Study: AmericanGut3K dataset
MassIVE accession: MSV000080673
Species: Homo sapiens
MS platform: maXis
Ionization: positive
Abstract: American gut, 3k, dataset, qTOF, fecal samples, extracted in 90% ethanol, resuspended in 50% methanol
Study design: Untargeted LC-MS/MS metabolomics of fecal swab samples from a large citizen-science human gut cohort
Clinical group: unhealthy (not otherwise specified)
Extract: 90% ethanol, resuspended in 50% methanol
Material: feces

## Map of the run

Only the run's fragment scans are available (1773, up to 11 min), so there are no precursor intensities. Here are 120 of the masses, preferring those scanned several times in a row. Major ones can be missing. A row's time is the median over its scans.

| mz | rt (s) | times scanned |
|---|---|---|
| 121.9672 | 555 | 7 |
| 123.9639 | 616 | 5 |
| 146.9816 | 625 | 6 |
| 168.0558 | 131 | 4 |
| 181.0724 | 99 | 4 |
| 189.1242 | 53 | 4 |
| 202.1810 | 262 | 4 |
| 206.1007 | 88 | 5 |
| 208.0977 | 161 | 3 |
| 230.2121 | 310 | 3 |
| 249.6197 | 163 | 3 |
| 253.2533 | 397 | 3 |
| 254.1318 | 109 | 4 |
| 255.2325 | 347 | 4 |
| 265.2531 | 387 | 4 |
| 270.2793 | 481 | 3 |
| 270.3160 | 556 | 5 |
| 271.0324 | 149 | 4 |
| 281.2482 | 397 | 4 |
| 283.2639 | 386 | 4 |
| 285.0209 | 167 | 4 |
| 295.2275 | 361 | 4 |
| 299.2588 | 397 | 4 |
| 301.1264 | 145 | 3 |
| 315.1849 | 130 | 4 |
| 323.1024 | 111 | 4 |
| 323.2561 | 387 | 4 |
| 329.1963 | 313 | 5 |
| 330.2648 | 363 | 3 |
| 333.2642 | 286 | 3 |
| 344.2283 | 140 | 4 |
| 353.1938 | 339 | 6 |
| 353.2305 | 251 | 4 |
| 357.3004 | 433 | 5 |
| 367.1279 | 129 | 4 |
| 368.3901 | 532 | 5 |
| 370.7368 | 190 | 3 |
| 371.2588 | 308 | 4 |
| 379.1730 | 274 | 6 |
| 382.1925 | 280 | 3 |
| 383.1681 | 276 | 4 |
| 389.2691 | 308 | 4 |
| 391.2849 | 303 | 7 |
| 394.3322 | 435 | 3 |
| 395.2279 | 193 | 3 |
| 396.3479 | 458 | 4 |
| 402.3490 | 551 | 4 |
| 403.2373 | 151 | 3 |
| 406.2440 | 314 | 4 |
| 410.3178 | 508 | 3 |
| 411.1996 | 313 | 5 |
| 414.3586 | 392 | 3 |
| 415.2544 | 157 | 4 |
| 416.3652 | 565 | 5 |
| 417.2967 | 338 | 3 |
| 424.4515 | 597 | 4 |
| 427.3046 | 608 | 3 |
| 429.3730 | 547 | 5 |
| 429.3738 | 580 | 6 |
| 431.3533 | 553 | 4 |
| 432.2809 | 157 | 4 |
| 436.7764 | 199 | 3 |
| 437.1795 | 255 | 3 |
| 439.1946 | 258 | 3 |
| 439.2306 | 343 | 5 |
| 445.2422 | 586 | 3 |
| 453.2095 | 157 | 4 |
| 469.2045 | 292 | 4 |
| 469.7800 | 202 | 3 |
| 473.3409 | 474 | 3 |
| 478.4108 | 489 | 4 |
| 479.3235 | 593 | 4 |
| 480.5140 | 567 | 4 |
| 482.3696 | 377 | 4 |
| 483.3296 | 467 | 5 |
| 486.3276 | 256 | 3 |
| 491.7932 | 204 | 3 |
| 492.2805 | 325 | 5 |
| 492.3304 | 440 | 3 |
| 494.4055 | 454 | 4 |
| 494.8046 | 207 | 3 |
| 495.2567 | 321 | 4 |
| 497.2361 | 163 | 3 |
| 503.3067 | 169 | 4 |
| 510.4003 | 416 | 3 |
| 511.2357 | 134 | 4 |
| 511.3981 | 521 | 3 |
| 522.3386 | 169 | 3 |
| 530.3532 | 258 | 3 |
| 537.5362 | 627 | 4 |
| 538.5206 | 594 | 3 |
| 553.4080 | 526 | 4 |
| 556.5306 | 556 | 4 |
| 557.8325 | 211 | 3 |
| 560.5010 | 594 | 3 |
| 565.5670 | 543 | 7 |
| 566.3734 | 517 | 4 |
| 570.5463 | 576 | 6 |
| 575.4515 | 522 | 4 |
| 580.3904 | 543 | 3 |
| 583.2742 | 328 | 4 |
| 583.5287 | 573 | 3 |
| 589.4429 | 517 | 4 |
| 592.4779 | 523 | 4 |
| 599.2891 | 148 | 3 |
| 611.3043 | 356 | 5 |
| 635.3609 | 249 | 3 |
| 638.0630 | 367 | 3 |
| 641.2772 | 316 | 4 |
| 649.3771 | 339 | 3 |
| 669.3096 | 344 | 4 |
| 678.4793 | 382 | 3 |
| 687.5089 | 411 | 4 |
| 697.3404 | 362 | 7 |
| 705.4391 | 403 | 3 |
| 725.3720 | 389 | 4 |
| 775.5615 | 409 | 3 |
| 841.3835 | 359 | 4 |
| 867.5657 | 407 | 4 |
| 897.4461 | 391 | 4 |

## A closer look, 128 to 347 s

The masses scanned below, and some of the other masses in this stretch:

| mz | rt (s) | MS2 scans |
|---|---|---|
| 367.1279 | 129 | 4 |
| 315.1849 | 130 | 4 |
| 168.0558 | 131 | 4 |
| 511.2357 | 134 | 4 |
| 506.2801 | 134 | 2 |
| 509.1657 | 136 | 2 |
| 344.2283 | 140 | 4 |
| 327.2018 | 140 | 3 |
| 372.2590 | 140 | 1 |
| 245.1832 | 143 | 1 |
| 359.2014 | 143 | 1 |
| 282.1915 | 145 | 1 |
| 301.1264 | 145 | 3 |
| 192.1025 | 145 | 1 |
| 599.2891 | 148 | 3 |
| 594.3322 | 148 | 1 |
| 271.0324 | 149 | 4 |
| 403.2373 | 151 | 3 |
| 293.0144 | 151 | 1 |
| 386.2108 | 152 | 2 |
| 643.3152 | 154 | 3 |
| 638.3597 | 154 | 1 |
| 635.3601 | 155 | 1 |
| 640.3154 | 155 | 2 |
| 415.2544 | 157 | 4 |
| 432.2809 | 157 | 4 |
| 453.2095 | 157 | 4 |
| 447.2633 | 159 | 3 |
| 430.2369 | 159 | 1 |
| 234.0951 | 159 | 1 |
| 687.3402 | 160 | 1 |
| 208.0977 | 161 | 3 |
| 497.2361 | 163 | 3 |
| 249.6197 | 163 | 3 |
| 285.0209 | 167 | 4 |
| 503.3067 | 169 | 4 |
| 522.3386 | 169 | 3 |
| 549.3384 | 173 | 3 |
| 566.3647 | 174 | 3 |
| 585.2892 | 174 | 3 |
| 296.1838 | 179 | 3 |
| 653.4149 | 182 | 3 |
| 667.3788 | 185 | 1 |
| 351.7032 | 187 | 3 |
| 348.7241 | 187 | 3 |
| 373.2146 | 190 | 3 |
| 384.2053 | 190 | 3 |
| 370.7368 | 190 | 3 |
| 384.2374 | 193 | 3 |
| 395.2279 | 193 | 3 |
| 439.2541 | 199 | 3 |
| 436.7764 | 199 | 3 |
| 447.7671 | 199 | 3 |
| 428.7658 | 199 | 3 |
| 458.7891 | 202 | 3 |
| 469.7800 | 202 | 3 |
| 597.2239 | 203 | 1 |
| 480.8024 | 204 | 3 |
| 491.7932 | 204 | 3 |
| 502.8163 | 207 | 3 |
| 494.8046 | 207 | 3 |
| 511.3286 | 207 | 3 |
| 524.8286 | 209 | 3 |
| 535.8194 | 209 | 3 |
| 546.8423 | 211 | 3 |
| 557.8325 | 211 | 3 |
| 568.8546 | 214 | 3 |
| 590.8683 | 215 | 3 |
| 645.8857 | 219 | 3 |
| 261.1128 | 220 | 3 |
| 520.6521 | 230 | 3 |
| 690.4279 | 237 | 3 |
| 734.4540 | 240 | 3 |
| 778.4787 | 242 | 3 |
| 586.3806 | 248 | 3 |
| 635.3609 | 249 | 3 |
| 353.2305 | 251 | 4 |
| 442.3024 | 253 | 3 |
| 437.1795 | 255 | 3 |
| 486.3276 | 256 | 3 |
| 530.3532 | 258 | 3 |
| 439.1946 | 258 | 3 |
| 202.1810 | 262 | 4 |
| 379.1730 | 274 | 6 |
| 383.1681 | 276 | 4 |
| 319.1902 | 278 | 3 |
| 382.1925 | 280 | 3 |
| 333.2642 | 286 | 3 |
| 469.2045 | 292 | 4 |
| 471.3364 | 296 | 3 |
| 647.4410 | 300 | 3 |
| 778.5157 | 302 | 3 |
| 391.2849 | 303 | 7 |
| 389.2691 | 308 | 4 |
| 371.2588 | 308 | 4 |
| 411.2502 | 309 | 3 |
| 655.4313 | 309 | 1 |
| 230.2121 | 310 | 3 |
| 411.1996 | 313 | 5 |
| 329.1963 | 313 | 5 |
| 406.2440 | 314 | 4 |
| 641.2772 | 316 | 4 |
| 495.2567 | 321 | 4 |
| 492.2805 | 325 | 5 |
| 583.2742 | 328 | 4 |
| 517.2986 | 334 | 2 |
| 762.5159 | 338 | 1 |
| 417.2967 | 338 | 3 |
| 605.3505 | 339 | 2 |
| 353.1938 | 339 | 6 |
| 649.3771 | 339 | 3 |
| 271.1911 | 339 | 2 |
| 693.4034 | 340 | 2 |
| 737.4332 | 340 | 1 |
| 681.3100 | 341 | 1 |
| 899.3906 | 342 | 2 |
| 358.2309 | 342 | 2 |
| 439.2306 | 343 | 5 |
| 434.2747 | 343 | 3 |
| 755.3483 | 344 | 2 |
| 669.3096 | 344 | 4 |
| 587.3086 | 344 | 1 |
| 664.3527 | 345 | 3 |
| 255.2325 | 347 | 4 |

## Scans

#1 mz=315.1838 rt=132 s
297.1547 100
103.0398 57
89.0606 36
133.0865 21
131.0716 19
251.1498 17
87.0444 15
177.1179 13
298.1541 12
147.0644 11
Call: Likely magnesium adduct ion: MgC15H31O3S+.

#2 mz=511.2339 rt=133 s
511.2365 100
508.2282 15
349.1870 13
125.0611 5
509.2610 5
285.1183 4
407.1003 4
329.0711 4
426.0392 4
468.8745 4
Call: By mass alone: 125.0611 C7H9O2+. Formula: undetermined. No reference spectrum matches.

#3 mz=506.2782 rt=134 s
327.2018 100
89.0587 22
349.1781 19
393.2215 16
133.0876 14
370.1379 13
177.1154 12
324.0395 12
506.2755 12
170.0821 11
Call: Best ion formula, uncertain: C20H44NO13+. This scan alone may not settle the call.

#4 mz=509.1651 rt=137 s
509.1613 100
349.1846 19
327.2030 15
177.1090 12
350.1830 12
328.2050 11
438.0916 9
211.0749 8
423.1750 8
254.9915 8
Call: Best ion formula, uncertain: C22H30NaO12+. This scan alone may not settle the call.

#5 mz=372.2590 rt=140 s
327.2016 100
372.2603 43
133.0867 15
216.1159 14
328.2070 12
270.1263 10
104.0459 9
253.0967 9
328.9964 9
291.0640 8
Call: Neutral losses: C2H7N to 327.2016. Formula: undetermined. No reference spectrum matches.

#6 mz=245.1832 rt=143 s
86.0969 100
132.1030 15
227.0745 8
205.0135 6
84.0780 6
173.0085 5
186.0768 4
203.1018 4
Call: Formula: undetermined. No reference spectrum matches.

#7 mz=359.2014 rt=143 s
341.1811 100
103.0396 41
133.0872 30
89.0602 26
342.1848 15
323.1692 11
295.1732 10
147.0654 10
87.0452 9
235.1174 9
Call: By mass alone: 103.0396 C4H7O3+, 89.0602 C4H9O2+, 87.0452 C4H7O2+. Commonly read as 89.0602 (polyethylene glycol unit), though other structures fit. Formula: undetermined. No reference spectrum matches.

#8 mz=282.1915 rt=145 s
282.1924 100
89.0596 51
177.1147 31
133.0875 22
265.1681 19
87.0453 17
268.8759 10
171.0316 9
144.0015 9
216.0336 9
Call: Ion formula C12H28NO6+; adduct and structure open. This scan alone may not settle the call.

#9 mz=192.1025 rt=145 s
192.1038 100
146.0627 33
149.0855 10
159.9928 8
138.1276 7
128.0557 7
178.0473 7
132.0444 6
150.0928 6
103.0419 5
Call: Neutral losses: C2H2O to 150.0928. Ion formula C11H14NO2+; adduct and structure open. This scan alone may not settle the call.

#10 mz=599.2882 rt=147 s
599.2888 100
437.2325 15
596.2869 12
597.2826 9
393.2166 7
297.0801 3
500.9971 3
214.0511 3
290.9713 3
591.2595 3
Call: Ion formula C24H48NaO15+; adduct and structure open. Another ion of the same compound would help confirm this.

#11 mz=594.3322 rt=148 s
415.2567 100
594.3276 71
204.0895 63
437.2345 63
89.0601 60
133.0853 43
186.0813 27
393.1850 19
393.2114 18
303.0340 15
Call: By mass alone: 89.0601 C4H9O2+. Commonly read as 89.0601 (polyethylene glycol unit), though other structures fit. Formula: undetermined. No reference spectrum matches.

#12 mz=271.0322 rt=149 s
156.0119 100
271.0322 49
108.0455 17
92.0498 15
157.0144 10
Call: C9H10N4O2S2, seen as [M+H]+. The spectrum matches sulfamethizole, c1cc(N)ccc1S(=O)(=O)Nc1nnc(C)s1 (MSI level 2). Class: Benzenoids > Benzene and substituted derivatives.

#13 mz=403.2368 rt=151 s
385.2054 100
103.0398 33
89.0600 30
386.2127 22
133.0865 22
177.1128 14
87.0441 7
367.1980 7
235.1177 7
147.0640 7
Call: Likely magnesium adduct ion: MgC14H36N4O6Na+.

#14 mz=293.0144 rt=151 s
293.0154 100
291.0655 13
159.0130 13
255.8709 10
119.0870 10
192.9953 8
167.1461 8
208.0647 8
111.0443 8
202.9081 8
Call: Elutes with scan 12, and the two masses fit one molecule, C9H10N4O2S2, as [M+H]+ there and [M+Na]+ here. The ion is then C9H10N4NaO2S2+.

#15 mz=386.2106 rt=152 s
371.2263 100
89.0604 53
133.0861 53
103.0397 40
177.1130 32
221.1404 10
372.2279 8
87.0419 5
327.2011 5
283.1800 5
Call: Likely magnesium adduct ion: MgC13H34N2O9+.

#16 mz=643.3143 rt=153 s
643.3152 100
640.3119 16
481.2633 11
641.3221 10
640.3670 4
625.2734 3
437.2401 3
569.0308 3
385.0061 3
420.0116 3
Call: Neutral losses: C6H10O5 to 481.2633. Best ion formula, uncertain: C26H52NaO16+. This scan alone may not settle the call.

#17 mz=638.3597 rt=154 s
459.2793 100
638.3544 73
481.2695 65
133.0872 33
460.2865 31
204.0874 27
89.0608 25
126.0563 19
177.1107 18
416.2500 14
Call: By mass alone: 126.0563 C6H8NO2+, 89.0608 C4H9O2+. Commonly read as 89.0608 (polyethylene glycol unit), though other structures fit. Formula: undetermined. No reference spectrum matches.

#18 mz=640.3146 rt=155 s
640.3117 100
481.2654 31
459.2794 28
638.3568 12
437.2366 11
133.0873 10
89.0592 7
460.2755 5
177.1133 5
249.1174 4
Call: Neutral losses: C8H13NO5 to 437.2366. By mass alone: 89.0592 C4H9O2+. Commonly read as 89.0592 (polyethylene glycol unit), though other structures fit. Formula: undetermined. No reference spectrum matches.

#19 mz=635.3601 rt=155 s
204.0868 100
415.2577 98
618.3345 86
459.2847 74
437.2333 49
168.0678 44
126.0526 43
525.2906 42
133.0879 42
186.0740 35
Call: Neutral losses: NH3 to 618.3345. Best ion formula, uncertain: C27H51N6O11+.

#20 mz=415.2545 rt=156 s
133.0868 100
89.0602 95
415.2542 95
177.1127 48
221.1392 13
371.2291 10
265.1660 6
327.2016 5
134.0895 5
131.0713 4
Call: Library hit: Nonaethylene glycol; C18H38O10; [M+H]+; OCCOCCOCCOCCOCCOCCOCCOCCOCCO. Compound class: Organic oxygen compounds / Organooxygen compounds.

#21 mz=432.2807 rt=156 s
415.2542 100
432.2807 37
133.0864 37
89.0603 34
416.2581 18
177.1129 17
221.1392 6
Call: Comes out with scan 20, and the two masses fit one molecule, C18H38O10, as [M+H]+ there and [M+NH4]+ here. Neutral losses: NH3 to 415.2542. Likely Nonaethylene glycol, OCCOCCOCCOCCOCCOCCOCCOCCOCCO (C18H38O10, [M+NH4]+). Likely class: Organooxygen compounds.
Possible structures for C18H38O10 [M+NH4]+ (probability):
Nonaethylene glycol, OCCOCCOCCOCCOCCOCCOCCOCCOCCO, p=0.87
not listed, p=0.13

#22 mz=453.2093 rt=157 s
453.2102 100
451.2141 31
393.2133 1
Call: Elutes with scan 20, and together they fit one molecule, C18H38O10, as [M+H]+ there and [M+K]+ here. The ion is then C18H38KO10+.

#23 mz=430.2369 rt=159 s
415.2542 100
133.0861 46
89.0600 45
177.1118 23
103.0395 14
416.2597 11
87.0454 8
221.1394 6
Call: By mass alone: 103.0395 C4H7O3+, 89.0600 C4H9O2+, 87.0454 C4H7O2+. Commonly read as 89.0600 (polyethylene glycol unit), though other structures fit. Formula: undetermined. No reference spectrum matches.

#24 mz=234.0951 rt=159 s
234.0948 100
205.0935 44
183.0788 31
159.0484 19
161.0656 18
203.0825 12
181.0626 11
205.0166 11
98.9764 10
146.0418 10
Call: Formula: undetermined. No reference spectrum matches.

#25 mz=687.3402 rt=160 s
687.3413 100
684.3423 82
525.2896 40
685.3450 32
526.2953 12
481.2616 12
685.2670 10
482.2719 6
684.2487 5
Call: Neutral losses: C6H10O5 to 525.2896. Best ion formula, uncertain: C28H56NaO17+. This scan alone may not settle the call.

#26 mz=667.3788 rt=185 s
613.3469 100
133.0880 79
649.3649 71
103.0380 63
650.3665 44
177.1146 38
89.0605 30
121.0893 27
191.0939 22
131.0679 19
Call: Neutral losses: 3 H2O to 613.3469. By mass alone: 89.0605 C4H9O2+. Commonly read as 89.0605 (polyethylene glycol unit), though other structures fit. Formula: undetermined. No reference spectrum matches.

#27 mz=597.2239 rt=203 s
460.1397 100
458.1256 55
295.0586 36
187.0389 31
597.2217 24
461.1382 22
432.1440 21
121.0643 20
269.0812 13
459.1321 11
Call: Ion C34H33N2O8+, likely [M+H]+ of C34H32N2O8; structure open.
Possible structures for C34H32N2O8 [M+H]+ (probability):
Cannabisin B, O=C(NCCc1ccc(O)cc1)C1=Cc2cc(O)c(O)cc2C(c2ccc(O)c(O)c2)C1C(=O)NCCc1ccc(O)cc1, p=0.52
O=C(C=C1c2ccc(O)c(O)c2C(c2ccc(O)c(O)c2)C1C(=O)NCCc1ccc(O)cc1)NCCc1ccc(O)cc1, p=0.05
O=C(C=C1c2cc(O)c(O)cc2C(c2ccc(O)c(O)c2)C1C(=O)NCCc1ccc(O)cc1)NCCc1ccc(O)cc1, p=0.04
O=C(NCCc1ccc(O)cc1)C1C(=Cc2ccc(O)c(O)c2)C(=O)N(CCc2ccc(O)cc2)C1c1ccc(O)c(O)c1, p=0.03
not listed, p=0.36

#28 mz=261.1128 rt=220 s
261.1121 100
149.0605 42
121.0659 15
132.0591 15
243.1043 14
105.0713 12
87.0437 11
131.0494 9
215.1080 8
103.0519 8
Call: Ion formula C15H17O4+; adduct and structure open.

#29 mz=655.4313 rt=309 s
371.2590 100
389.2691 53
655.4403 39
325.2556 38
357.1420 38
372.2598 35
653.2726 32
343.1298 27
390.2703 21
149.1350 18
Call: Formula only (level 4): C34H57F3N6OS, [M+H]+.

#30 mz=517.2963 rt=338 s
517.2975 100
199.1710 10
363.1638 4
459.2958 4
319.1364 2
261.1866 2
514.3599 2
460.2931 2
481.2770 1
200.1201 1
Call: Neutral losses: 2 H2O to 481.2770. Ion C24H46NaO10+, likely [M+Na]+ of C24H46O10; structure open. This scan alone may not settle the call.
Possible structures for C24H46O10 [M+Na]+ (probability):
CCCCCCCCCC(=O)OCCOCCOCCOCCOCCOCCOCC(=O)O, p=0.37
not listed, p=0.63

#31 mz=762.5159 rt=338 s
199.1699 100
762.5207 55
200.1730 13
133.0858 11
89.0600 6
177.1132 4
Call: Likely CCCCCCCCCC(=O)OCCOCCOCCOCCOCCOCCOCCOCCOCCOCCOCCOCCOCCO (C36H72O15, [M+NH4]+). Likely class: Fatty Acyls.
Possible structures for C36H72O15 [M+NH4]+ (probability):
CCCCCCCCCC(=O)OCCOCCOCCOCCOCCOCCOCCOCCOCCOCCOCCOCCOCCO, p=0.73
not listed, p=0.27

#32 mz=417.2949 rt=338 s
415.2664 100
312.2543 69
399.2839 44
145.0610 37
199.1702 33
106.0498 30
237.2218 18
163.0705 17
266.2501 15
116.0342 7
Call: Ion C21H41N2O6+, likely [M+H]+ of C21H40N2O6; structure open.
Possible structures for C21H40N2O6 [M+H]+ (probability):
CCCCCCCCCCCCCC(O)CC(=O)NCC(=O)NC(CO)C(=O)O (in silico), p=0.17
CC(C)CCCCCCCCCCC(O)CC(=O)NCC(=O)NC(CO)C(=O)O (in silico), p=0.04
not listed, p=0.79

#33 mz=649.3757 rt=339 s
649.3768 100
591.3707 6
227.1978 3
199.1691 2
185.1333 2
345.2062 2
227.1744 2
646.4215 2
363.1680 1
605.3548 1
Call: Best ion formula, uncertain: C30H58NaO13+. This scan alone may not settle the call.

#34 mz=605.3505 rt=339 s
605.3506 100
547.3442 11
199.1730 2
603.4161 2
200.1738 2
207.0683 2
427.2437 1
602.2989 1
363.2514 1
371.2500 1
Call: Ion formula C28H54NaO12+; adduct and structure open. This scan alone may not settle the call.

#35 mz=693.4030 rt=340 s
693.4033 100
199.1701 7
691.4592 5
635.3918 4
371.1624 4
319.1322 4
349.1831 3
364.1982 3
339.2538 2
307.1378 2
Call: Best ion formula, uncertain: C32H62NaO14+. Another ion of the same compound would help confirm this.

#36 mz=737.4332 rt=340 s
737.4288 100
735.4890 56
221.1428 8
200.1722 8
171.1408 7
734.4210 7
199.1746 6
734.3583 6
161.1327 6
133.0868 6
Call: Best ion formula, uncertain: C34H66NaO15+. Another ion of the same compound would help confirm this.

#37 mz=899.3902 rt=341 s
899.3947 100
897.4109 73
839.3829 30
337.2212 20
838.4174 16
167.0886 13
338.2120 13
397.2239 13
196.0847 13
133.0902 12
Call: Best ion formula, uncertain: C41H64NaO20+. This scan alone may not settle the call.

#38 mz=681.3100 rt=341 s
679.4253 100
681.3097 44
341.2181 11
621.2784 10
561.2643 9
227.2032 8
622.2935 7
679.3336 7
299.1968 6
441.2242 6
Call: Best ion formula, uncertain: C32H50NaO14+. This scan alone may not settle the call. Some main peaks are unassigned, so the spectrum may be mixed.

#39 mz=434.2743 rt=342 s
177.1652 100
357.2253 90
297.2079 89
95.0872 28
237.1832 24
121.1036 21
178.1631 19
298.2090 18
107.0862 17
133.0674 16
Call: Best ion formula, uncertain: C21H40NO8+. This scan alone may not settle the call.

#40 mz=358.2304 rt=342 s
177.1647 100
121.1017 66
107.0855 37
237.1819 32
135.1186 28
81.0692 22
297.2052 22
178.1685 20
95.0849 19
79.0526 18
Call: By mass alone: 121.1017 C9H13+, 107.0855 C8H11+. Formula: undetermined. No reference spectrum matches.

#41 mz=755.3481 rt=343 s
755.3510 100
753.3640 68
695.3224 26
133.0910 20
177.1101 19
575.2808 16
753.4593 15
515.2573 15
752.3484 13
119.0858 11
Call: Best ion formula, uncertain: C35H56NaO16+. Another ion of the same compound would help confirm this.

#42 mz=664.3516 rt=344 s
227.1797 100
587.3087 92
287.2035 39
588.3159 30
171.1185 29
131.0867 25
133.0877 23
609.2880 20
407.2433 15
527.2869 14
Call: Best ion formula, uncertain: C31H54NO14+. Another ion of the same compound would help confirm this.

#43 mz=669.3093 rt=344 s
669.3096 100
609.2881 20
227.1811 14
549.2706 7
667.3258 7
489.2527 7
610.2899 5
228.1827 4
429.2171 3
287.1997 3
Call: Neutral losses: C2H4O2 to 609.2881. Best ion formula, uncertain: C31H50NaO14+.

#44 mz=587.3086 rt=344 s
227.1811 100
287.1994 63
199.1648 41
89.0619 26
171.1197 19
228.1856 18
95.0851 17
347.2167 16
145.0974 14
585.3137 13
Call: Best ion formula, uncertain: C29H47O12+. This scan alone may not settle the call.

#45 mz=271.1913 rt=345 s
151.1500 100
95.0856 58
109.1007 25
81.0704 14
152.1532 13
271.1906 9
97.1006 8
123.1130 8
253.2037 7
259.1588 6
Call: Ion formula C15H27O4+; adduct and structure open. This scan alone may not settle the call. Some main peaks are unassigned, so the spectrum may be mixed.

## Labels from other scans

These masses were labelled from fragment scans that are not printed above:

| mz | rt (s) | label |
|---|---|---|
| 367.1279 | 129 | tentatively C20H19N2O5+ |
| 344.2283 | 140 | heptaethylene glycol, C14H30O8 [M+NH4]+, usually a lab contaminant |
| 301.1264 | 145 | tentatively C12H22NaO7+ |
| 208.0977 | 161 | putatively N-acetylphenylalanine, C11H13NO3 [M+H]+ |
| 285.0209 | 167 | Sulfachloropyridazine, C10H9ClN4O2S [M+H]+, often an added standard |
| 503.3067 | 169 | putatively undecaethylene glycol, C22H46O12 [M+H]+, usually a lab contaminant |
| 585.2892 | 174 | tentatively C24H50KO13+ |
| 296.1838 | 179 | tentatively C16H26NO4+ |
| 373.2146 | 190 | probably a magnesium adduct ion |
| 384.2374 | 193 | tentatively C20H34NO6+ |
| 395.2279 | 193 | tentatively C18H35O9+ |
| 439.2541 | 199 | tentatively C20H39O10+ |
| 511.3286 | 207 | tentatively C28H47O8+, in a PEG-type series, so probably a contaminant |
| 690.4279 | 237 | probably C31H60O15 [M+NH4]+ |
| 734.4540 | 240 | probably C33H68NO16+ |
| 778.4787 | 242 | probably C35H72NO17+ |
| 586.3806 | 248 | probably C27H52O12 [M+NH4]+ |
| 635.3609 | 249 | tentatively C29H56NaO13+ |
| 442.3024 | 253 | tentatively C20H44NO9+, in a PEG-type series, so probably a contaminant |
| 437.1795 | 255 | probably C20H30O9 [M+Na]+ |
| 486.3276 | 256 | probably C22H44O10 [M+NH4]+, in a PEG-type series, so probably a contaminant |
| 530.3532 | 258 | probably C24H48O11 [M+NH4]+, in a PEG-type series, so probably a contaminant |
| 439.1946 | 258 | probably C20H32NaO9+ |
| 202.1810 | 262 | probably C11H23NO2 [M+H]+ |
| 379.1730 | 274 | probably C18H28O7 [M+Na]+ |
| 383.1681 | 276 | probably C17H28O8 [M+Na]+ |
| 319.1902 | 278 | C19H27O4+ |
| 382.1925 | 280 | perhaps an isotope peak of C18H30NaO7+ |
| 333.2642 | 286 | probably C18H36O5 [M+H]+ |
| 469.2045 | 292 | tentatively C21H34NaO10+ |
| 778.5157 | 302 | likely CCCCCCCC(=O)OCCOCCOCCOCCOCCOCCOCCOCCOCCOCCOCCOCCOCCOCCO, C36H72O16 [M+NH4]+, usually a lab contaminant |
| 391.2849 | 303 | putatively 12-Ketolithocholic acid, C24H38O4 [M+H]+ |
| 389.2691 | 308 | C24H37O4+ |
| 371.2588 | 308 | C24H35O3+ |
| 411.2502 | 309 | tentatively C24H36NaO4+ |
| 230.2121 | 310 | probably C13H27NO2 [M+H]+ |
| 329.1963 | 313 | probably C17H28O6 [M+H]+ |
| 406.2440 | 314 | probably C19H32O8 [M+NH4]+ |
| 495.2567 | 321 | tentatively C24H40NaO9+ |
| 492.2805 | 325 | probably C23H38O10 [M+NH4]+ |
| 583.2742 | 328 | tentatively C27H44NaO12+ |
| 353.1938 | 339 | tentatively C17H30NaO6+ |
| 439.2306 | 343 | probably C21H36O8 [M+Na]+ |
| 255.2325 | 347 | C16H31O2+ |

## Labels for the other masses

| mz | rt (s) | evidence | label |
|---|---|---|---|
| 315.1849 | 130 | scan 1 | probably a magnesium adduct ion |
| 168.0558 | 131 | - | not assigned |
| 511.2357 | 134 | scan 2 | not assigned |
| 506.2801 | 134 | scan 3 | tentatively C20H44NO13+ |
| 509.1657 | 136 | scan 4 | tentatively C22H30NaO12+ |
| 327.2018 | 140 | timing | probably [M+H]+ of the molecule that gives 344.2283 (heptaethylene glycol), usually a lab contaminant |
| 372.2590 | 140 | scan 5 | not assigned |
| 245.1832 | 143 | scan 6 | not assigned |
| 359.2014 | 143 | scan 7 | not assigned |
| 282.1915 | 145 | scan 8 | probably C12H28NO6+ |
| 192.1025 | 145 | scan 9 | probably C11H14NO2+ |
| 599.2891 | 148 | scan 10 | probably C24H48NaO15+ |
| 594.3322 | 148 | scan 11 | not assigned |
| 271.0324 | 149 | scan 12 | putatively sulfamethizole, C9H10N4O2S2 [M+H]+, often an added standard |
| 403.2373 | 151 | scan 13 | probably a magnesium adduct ion |
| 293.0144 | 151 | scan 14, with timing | probably [M+Na]+ of the molecule that gives 271.0324 (putatively sulfamethizole), often an added standard |
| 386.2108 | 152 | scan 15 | probably a magnesium adduct ion |
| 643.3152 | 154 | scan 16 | tentatively C26H52NaO16+ |
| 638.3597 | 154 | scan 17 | not assigned |
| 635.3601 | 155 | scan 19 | tentatively C27H51N6O11+ |
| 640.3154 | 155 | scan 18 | not assigned |
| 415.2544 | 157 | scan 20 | putatively Nonaethylene glycol, C18H38O10 [M+H]+, usually a lab contaminant |
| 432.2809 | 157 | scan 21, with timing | probably [M+NH4]+ of the molecule that gives 415.2544 (putatively Nonaethylene glycol), usually a lab contaminant |
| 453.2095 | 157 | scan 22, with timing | probably [M+K]+ of the molecule that gives 415.2544 (putatively Nonaethylene glycol), usually a lab contaminant |
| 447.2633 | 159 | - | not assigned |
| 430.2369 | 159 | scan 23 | not assigned |
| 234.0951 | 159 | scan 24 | not assigned |
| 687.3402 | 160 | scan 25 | tentatively C28H56NaO17+ |
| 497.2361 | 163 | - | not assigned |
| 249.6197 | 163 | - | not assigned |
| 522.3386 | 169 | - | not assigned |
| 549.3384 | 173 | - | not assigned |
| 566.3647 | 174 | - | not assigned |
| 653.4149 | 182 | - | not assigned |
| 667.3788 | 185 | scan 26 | not assigned |
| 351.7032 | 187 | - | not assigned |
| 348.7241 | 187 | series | likely a PEG-type polymer or detergent, one of a series with steps of C2H4O |
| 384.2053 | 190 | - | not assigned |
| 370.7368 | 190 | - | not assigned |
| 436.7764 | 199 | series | likely a PEG-type polymer or detergent, one of a series with steps of C2H4O |
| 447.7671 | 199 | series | likely a PEG-type polymer or detergent, one of a series with steps of C2H4O |
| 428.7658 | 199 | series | likely a PEG-type polymer or detergent, one of a series with steps of C2H4O |
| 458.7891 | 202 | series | likely a PEG-type polymer or detergent, one of a series with steps of C2H4O |
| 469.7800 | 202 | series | likely a PEG-type polymer or detergent, one of a series with steps of C2H4O |
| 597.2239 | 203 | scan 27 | probably C34H32N2O8 [M+H]+ |
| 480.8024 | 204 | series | likely a PEG-type polymer or detergent, one of a series with steps of C2H4O |
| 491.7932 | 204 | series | likely a PEG-type polymer or detergent, one of a series with steps of C2H4O |
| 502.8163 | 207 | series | likely a PEG-type polymer or detergent, one of a series with steps of C2H4O |
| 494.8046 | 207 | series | likely a PEG-type polymer or detergent, one of a series with steps of C2H4O |
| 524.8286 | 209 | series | likely a PEG-type polymer or detergent, one of a series with steps of C2H4O |
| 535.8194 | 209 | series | likely a PEG-type polymer or detergent, one of a series with steps of C2H4O |
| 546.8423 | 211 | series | likely a PEG-type polymer or detergent, one of a series with steps of C2H4O |
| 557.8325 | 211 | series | likely a PEG-type polymer or detergent, one of a series with steps of C2H4O |
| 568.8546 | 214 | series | likely a PEG-type polymer or detergent, one of a series with steps of C2H4O |
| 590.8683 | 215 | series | likely a PEG-type polymer or detergent, one of a series with steps of C2H4O |
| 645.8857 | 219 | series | likely a PEG-type polymer or detergent, one of a series with steps of C2H4O |
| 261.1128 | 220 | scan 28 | C15H17O4+ |
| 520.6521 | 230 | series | likely a PEG-type polymer or detergent, one of a series with steps of C2H4O |
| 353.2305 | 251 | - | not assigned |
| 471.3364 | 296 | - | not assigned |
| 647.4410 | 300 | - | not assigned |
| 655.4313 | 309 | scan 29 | probably C34H57F3N6OS [M+H]+ |
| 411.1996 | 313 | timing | probably [M+Na]+ of the molecule that gives 406.2440 (C19H32O8) |
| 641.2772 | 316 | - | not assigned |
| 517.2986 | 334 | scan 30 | probably C24H46O10 [M+Na]+, in a PEG-type series, so probably a contaminant |
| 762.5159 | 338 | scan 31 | likely CCCCCCCCCC(=O)OCCOCCOCCOCCOCCOCCOCCOCCOCCOCCOCCOCCOCCO, C36H72O15 [M+NH4]+, usually a lab contaminant |
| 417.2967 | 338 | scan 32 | probably C21H40N2O6 [M+H]+ |
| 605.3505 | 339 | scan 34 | probably C28H54NaO12+, in a PEG-type series, so probably a contaminant |
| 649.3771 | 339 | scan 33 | tentatively C30H58NaO13+, in a PEG-type series, so probably a contaminant |
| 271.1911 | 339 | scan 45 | probably C15H27O4+ (the spectrum may be mixed) |
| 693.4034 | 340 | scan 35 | tentatively C32H62NaO14+, in a PEG-type series, so probably a contaminant |
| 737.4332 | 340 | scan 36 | tentatively C34H66NaO15+, in a PEG-type series, so probably a contaminant |
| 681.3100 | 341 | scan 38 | tentatively C32H50NaO14+ (the spectrum may be mixed) |
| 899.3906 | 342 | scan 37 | tentatively C41H64NaO20+ |
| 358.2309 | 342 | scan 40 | not assigned |
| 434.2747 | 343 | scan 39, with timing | probably [M+NH4]+ of the molecule that gives 439.2306 (C21H36O8) |
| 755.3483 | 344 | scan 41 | tentatively C35H56NaO16+ |
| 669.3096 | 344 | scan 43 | tentatively C31H50NaO14+ |
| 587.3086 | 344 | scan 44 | tentatively C29H47O12+ |
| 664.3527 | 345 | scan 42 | tentatively C31H54NO14+ |

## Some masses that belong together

- At 140 s, 2 masses probably come from one molecule, heptaethylene glycol (C14H30O8), usually a lab contaminant: 344.2283 [M+NH4]+ and 327.2018 [M+H]+.
- At 149 s, 2 masses probably come from one molecule, putatively sulfamethizole (C9H10N4O2S2), often an added standard: 271.0324 [M+H]+ and 293.0144 [M+Na]+.
- At 157 s, 3 masses probably come from one molecule, putatively Nonaethylene glycol (C18H38O10), usually a lab contaminant: 415.2544 [M+H]+, 432.2809 [M+NH4]+ and 453.2095 [M+K]+.
- At 314 s, 2 masses probably come from one molecule, C19H32O8: 406.2440 [M+NH4]+ and 411.1996 [M+Na]+.
- At 343 s, 2 masses probably come from one molecule, C21H36O8: 439.2306 [M+Na]+ and 434.2747 [M+NH4]+.